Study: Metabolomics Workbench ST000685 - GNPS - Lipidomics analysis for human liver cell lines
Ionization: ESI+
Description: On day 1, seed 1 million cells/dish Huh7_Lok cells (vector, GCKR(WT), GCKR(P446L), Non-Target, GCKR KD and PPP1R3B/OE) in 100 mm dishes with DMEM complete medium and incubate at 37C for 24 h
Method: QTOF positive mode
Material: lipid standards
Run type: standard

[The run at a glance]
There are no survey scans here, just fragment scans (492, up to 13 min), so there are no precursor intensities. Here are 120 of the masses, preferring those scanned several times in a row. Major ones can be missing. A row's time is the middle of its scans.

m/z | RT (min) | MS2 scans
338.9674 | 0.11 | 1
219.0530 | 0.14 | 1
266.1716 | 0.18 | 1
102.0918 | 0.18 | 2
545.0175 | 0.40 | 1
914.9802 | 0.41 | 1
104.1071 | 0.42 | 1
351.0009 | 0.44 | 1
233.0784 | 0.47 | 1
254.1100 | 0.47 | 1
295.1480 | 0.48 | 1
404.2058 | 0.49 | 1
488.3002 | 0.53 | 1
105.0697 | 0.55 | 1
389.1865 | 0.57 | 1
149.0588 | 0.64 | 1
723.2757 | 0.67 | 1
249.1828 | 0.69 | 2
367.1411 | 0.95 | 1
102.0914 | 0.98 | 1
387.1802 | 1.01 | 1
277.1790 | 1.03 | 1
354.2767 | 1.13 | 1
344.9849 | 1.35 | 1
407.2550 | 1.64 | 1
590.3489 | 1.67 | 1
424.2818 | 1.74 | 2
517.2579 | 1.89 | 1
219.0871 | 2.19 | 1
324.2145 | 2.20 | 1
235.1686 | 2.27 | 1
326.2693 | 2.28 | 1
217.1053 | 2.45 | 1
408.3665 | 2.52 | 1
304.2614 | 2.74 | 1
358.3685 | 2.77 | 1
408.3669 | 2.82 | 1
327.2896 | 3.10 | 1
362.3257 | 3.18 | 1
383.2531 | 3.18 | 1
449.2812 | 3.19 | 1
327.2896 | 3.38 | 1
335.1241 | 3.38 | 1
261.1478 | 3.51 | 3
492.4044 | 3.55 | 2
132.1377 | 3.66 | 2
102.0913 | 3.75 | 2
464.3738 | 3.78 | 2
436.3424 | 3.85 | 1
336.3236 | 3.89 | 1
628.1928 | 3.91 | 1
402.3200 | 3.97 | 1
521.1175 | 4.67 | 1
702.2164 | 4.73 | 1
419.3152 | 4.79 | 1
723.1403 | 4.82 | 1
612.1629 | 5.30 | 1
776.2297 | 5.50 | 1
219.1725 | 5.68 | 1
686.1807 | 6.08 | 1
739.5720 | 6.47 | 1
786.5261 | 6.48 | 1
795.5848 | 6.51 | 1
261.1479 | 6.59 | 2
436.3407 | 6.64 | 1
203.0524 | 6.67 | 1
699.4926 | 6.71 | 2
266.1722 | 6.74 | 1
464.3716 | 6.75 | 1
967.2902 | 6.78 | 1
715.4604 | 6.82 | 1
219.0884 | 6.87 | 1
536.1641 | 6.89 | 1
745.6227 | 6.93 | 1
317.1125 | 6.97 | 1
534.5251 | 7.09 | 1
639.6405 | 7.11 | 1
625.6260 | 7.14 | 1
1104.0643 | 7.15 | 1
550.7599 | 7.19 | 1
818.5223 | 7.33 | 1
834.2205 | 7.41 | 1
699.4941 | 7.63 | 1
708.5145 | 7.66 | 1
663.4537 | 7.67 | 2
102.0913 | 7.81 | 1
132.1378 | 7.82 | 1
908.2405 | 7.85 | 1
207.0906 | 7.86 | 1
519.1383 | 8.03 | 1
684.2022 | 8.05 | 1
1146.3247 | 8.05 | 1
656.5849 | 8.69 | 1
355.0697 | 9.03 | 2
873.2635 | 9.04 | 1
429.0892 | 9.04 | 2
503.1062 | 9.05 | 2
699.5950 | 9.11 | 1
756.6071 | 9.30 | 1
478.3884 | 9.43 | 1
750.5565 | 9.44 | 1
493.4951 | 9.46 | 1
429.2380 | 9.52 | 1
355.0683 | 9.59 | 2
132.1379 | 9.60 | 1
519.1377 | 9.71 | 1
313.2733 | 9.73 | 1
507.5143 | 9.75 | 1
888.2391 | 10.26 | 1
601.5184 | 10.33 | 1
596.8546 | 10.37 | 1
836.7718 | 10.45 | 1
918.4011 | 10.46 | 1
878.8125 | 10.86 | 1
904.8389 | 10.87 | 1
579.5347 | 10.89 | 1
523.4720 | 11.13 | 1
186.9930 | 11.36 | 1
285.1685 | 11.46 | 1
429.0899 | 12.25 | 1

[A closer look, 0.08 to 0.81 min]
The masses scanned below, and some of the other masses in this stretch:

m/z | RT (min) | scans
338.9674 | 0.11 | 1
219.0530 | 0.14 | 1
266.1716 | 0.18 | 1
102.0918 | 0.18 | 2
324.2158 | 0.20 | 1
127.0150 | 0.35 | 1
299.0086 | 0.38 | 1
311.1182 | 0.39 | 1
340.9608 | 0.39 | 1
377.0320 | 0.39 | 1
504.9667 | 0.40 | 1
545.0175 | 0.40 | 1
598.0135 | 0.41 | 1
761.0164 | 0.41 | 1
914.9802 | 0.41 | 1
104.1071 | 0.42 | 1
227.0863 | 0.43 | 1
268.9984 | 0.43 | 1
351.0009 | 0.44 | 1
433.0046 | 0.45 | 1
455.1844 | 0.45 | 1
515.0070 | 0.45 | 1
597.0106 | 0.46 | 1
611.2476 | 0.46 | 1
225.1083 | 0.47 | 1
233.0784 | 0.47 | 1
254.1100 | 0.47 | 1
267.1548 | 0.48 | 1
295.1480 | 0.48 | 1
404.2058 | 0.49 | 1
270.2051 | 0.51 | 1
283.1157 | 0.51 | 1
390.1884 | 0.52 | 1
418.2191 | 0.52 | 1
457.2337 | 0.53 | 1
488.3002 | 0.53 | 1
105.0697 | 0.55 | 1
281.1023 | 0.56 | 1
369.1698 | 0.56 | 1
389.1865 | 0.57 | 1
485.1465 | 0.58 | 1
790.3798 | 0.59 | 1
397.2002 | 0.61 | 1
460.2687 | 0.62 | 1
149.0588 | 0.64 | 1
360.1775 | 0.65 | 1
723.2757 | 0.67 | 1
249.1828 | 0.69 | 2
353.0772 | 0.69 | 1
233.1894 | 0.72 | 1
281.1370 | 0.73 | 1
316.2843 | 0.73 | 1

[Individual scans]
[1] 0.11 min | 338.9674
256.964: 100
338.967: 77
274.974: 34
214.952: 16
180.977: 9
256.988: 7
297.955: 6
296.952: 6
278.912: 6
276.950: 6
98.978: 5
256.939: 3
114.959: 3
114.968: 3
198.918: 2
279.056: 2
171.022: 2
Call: Reads as inorganic or metal-containing ion. (p = 0.80)

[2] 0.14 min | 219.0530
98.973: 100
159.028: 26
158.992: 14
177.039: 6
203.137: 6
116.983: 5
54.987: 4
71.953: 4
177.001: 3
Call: Reads as metal adduct ion. (p = 0.60)

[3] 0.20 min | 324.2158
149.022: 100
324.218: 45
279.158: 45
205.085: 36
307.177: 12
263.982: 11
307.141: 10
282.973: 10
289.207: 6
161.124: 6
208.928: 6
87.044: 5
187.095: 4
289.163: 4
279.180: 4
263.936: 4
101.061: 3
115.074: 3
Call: Ion formula C18H30NO4+; adduct and structure open. (p = 0.91).
Peak assignments:
- 324.218: C18H30NO4+ (precursor)
- 279.158: C16H23O4+ (C2H7N lost)
- 187.095: C9H15O4+ (C9H15N lost)
- 149.022: C8H5O3+
- 87.044: C4H7O2+

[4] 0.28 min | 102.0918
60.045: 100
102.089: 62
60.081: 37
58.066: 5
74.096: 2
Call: Best ion formula, uncertain: C5H12NO+. (p = 0.80).
Peak assignments:
- 60.081: C3H10N+ (C2H2O lost)
- 60.045: C2H6NO+ (C3H6 lost)
- 58.066: C3H8N+ (C2H4O lost)

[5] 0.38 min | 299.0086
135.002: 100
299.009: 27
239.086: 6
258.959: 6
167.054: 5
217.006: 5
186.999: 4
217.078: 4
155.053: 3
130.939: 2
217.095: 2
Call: No confident match or formula.

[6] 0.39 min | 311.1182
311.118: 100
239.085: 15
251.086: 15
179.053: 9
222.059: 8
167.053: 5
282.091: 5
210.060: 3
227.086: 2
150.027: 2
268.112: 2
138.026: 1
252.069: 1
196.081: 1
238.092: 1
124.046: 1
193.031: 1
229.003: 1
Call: Best ion formula, uncertain: C8H16N8NaO4+. (p = 0.59).
Peak assignments:
- 311.118: C8H16N8NaO4+ (precursor)
- 282.091: C7H13N7NaO4+ (CH3N lost)
- 268.112: C7H15N7NaO3+ (HNCO lost)
- 252.069: C7H11N5NaO4+ (CH5N3 lost)
- 251.086: C7H12N6NaO3+ (CH4N2O lost)
- 239.085: C6H12N6NaO3+ (C2H4N2O lost)
- 222.059: C6H9N5NaO3+ (C2H7N3O lost)
- 196.081: C7H10N5O2+ (CH6N3NaO2 lost)
- 193.031: C5H6N4NaO3+ (C3H10N4O lost)
- 179.053: C5H8N4NaO2+ (C3H8N4O2 lost)
- 150.027: C4H5N3NaO2+ (C4H11N5O2 lost)
- 138.026: C3H5N3NaO2+ (C5H11N5O2 lost)
Structure candidates for C8H16N8O4 [M+Na]+, most likely first:
- O=C1NCNC(=O)NCNC(=O)NCNC(=O)NCN1 (in silico): 0.17
- not listed: 0.83

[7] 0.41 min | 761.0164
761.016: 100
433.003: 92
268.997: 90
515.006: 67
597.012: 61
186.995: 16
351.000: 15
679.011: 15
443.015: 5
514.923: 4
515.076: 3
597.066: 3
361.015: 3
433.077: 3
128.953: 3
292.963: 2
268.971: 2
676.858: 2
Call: Reads as salt cluster ion (C18H27O18Na10+). (p = 0.86)

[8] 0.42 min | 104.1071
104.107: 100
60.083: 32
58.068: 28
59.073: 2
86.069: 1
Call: Ion formula C5H14NO+; adduct and structure open. This scan alone may not settle the call.

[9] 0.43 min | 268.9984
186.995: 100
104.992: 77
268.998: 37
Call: Reads as salt cluster ion (C6H9O6Na4+). This scan alone may not settle the call. (p = 0.95)

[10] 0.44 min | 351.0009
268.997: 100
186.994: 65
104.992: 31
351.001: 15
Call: Reads as salt cluster ion (C8H12O8Na5+). (p = 0.88)

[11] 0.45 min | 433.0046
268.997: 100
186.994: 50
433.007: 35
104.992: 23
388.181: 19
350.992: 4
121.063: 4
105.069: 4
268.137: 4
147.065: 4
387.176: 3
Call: Reads as salt cluster ion (C10H15O10Na6+). (p = 0.83)

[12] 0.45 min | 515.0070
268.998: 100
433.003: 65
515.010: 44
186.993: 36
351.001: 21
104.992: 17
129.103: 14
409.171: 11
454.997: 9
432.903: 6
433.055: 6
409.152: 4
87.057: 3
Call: Reads as salt cluster ion (C12H18O12Na7+). (p = 0.92)

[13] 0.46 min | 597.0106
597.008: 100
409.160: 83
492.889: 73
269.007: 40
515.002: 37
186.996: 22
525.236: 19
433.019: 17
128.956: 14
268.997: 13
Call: Reads as salt cluster ion (C14H21O14Na8+). This scan alone may not settle the call. (p = 0.86)

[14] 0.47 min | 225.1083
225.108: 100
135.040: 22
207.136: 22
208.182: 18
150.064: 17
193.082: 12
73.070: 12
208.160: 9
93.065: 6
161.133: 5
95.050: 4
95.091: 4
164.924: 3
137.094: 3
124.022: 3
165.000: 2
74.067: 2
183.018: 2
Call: Precursor loses CH4O to 193.082, C5H8O4 to 93.065. By mass alone: 95.050 C6H7O+.

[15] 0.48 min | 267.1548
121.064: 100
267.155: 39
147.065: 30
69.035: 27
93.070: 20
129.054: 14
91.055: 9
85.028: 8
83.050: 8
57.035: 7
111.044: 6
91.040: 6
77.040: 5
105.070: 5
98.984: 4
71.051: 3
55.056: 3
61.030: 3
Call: Tentative formulas, best first: C10H23N2O6+, score 0.13. By mass alone: 91.055 C7H7+, 85.028 C4H5O2+, 83.050 C5H7O+.

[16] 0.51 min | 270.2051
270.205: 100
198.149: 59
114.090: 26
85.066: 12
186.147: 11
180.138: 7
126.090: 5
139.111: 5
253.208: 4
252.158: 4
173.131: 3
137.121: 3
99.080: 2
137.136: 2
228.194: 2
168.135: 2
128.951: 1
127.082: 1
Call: C15H28NO3+; most likely C15H27NO3 as [M+H]+. No structure assigned. (p = 0.75).
Peak assignments:
- 270.205: C15H28NO3+ (precursor)
- 198.149: C11H20NO2+ (C4H8O lost)
- 186.147: C10H20NO2+ (C5H8O lost)
- 180.138: C11H18NO+ (C4H10O2 lost)
- 173.131: C13H17+
- 139.111: C9H15O+ (C6H13NO2 lost)
- 126.090: C7H12NO+ (C8H16O2 lost)
- 114.090: C6H12NO+ (C9H16O2 lost)
- 99.080: C6H11O+ (C9H17NO2 lost)

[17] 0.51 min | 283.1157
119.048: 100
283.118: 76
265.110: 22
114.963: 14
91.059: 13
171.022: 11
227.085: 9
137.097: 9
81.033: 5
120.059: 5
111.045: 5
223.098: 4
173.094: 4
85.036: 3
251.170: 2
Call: Best ion formula, uncertain: C14H19O6+. This scan alone may not settle the call. (p = 0.80).
Peak assignments:
- 283.118: C14H19O6+ (precursor)
- 119.048: C8H7O+ (C6H12O5 lost)
- 81.033: C5H5O+

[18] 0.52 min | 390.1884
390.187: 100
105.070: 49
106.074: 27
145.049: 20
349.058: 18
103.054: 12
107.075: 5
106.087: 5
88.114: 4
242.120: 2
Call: By mass alone: 106.087 C4H12NO2+, 105.070 C8H9+, 103.054 C8H7+.

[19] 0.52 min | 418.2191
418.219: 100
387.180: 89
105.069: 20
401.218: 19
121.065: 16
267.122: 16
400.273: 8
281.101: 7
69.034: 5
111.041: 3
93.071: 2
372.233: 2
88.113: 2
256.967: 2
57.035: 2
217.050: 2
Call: Tentative formulas, best first: C23H32NO6+, score 0.13. By mass alone: 121.065 C8H9O+, 105.069 C8H9+, 69.034 C4H5O+.

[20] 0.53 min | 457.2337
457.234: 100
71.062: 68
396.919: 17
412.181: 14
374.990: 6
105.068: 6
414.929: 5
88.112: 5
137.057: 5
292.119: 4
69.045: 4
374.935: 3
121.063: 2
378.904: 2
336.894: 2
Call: By mass alone: 88.112 C5H14N+, 69.045 C3H5N2+.

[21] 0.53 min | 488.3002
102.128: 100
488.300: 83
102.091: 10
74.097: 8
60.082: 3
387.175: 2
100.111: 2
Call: Best ion formula, uncertain: C28H42NO6+. This scan alone may not settle the call. (p = 0.70).
Peak assignments:
- 488.300: C28H42NO6+ (precursor)
- 102.128: C6H16N+
- 102.091: C5H12NO+
- 74.097: C4H12N+

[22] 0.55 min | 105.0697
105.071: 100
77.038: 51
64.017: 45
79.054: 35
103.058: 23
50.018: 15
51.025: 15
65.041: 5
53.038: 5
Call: Ion formula C8H9+; adduct and structure open. This scan alone may not settle the call.

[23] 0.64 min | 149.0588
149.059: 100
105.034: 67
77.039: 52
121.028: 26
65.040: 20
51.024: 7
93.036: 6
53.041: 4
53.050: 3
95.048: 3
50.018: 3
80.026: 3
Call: Ion formula C9H9O2+; adduct and structure open. (p = 1.00).
Peak assignments:
- 149.059: C9H9O2+ (precursor)
- 121.028: C7H5O2+ (C2H4 lost)
- 105.034: C7H5O+ (C2H4O lost)
- 77.039: C6H5+ (C3H4O2 lost)
Structure candidates, most likely first:
- 2-Hydroxyethyl benzoate, O=C(OCCO)c1ccccc1 as [M+H-H2O]+: 0.39
- 2-phenyl-1,3-dioxolan-2-ol, OC1(c2ccccc2)OCCO1 as [M+H-H2O]+: 0.06
- Vinyl benzoate, C=COC(=O)c1ccccc1 as [M+H]+: 0.06
- Cinnamic acid, O=C(O)C=Cc1ccccc1 as [M+H]+: 0.04
- not listed: 0.45

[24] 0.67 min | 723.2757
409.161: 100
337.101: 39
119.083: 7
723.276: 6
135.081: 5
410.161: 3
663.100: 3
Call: Tentative formulas, best first: C40H44NaO11+, score 0.21.

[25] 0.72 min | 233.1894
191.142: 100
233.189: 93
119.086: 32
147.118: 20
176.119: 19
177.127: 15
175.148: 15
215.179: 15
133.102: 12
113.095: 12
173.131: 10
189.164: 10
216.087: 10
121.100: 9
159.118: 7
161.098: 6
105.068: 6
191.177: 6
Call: Ion formula C16H25O+; adduct and structure open. (p = 1.00).
Peak assignments:
- 233.189: C16H25O+ (precursor)
- 215.179: C16H23+ (H2O lost)
- 191.177: C14H23+ (C2H2O lost)
- 191.142: C13H19O+ (C3H6 lost)
- 189.164: C14H21+ (C2H4O lost)
- 177.127: C12H17O+ (C4H8 lost)
- 175.148: C13H19+ (C3H6O lost)
- 173.131: C13H17+ (C3H8O lost)
- 133.102: C10H13+ (C6H12O lost)
- 121.100: C9H13+ (C7H12O lost)
- 119.086: C9H11+ (C7H14O lost)
- 113.095: C7H13O+ (C9H12 lost)

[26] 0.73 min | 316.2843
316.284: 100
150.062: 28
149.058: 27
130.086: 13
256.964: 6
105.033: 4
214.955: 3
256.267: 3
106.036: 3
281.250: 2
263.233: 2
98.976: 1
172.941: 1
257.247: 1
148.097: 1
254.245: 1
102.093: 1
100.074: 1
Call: Best ion formula, uncertain: C18H38NO3+.

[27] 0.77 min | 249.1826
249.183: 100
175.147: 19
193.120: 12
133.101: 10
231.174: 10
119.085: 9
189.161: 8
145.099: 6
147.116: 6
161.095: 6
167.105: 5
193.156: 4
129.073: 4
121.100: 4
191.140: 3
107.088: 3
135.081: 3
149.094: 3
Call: Ion formula C16H25O2+; adduct and structure open. (p = 1.00).
Peak assignments:
- 249.183: C16H25O2+ (precursor)
- 231.174: C16H23O+ (H2O lost)
- 193.120: C12H17O2+ (C4H8 lost)
- 175.147: C13H19+ (C3H6O2 lost)
- 167.105: C10H15O2+ (C6H10 lost)
- 161.095: C11H13O+ (C5H12O lost)
- 149.094: C10H13O+ (C6H12O lost)
- 147.116: C11H15+ (C5H10O2 lost)
- 135.081: C9H11O+ (C7H14O lost)
- 133.101: C10H13+ (C6H12O2 lost)
- 121.100: C9H13+ (C7H12O2 lost)
- 119.085: C9H11+ (C7H14O2 lost)

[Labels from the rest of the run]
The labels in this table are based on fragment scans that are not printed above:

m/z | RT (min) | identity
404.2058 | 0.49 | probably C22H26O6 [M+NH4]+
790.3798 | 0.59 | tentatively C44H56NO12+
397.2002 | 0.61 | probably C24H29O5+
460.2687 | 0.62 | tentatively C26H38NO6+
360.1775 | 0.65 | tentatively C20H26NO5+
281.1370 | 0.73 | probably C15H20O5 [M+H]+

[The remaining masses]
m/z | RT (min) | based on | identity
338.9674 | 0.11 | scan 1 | probably an inorganic or metal-containing ion
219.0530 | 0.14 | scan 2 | probably a metal adduct ion
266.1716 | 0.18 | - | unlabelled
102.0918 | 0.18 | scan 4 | tentatively C5H12NO+
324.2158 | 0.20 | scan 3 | C18H30NO4+
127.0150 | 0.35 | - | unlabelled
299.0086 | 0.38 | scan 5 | unlabelled
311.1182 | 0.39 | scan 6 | tentatively C8H16N8NaO4+
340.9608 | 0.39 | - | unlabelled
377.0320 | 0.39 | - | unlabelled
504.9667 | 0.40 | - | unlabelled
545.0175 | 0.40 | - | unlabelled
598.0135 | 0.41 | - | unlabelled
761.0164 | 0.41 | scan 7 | probably a salt cluster ion
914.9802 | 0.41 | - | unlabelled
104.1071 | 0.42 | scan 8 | probably C5H14NO+
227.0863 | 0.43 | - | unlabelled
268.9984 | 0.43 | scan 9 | probably a salt cluster ion
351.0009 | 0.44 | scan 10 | probably a salt cluster ion
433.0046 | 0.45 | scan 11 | probably a salt cluster ion
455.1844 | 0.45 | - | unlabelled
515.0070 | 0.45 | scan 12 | probably a salt cluster ion
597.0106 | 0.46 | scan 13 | probably a salt cluster ion
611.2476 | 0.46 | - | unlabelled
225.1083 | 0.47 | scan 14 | unlabelled
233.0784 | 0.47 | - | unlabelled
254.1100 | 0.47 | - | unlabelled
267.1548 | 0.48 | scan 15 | unlabelled
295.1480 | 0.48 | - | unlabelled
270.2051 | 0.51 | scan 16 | probably C15H27NO3 [M+H]+
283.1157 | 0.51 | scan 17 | tentatively C14H19O6+
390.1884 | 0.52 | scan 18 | unlabelled
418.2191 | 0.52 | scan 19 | unlabelled
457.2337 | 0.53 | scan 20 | unlabelled
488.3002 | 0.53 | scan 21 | tentatively C28H42NO6+
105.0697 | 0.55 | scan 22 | probably C8H9+
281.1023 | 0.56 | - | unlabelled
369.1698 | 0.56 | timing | probably [M+H-H2O]+ of the molecule that gives 404.2058 (C22H26O6)
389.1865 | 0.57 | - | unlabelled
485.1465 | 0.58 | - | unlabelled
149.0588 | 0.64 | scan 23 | C9H9O2+
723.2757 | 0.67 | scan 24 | unlabelled
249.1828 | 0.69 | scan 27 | C16H25O2+
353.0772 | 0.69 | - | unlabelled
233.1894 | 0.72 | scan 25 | C16H25O+
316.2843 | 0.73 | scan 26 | tentatively C18H38NO3+

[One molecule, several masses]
- At 0.49 min, 2 masses probably come from one molecule, C22H26O6: 404.2058 [M+NH4]+ and 369.1698 [M+H-H2O]+.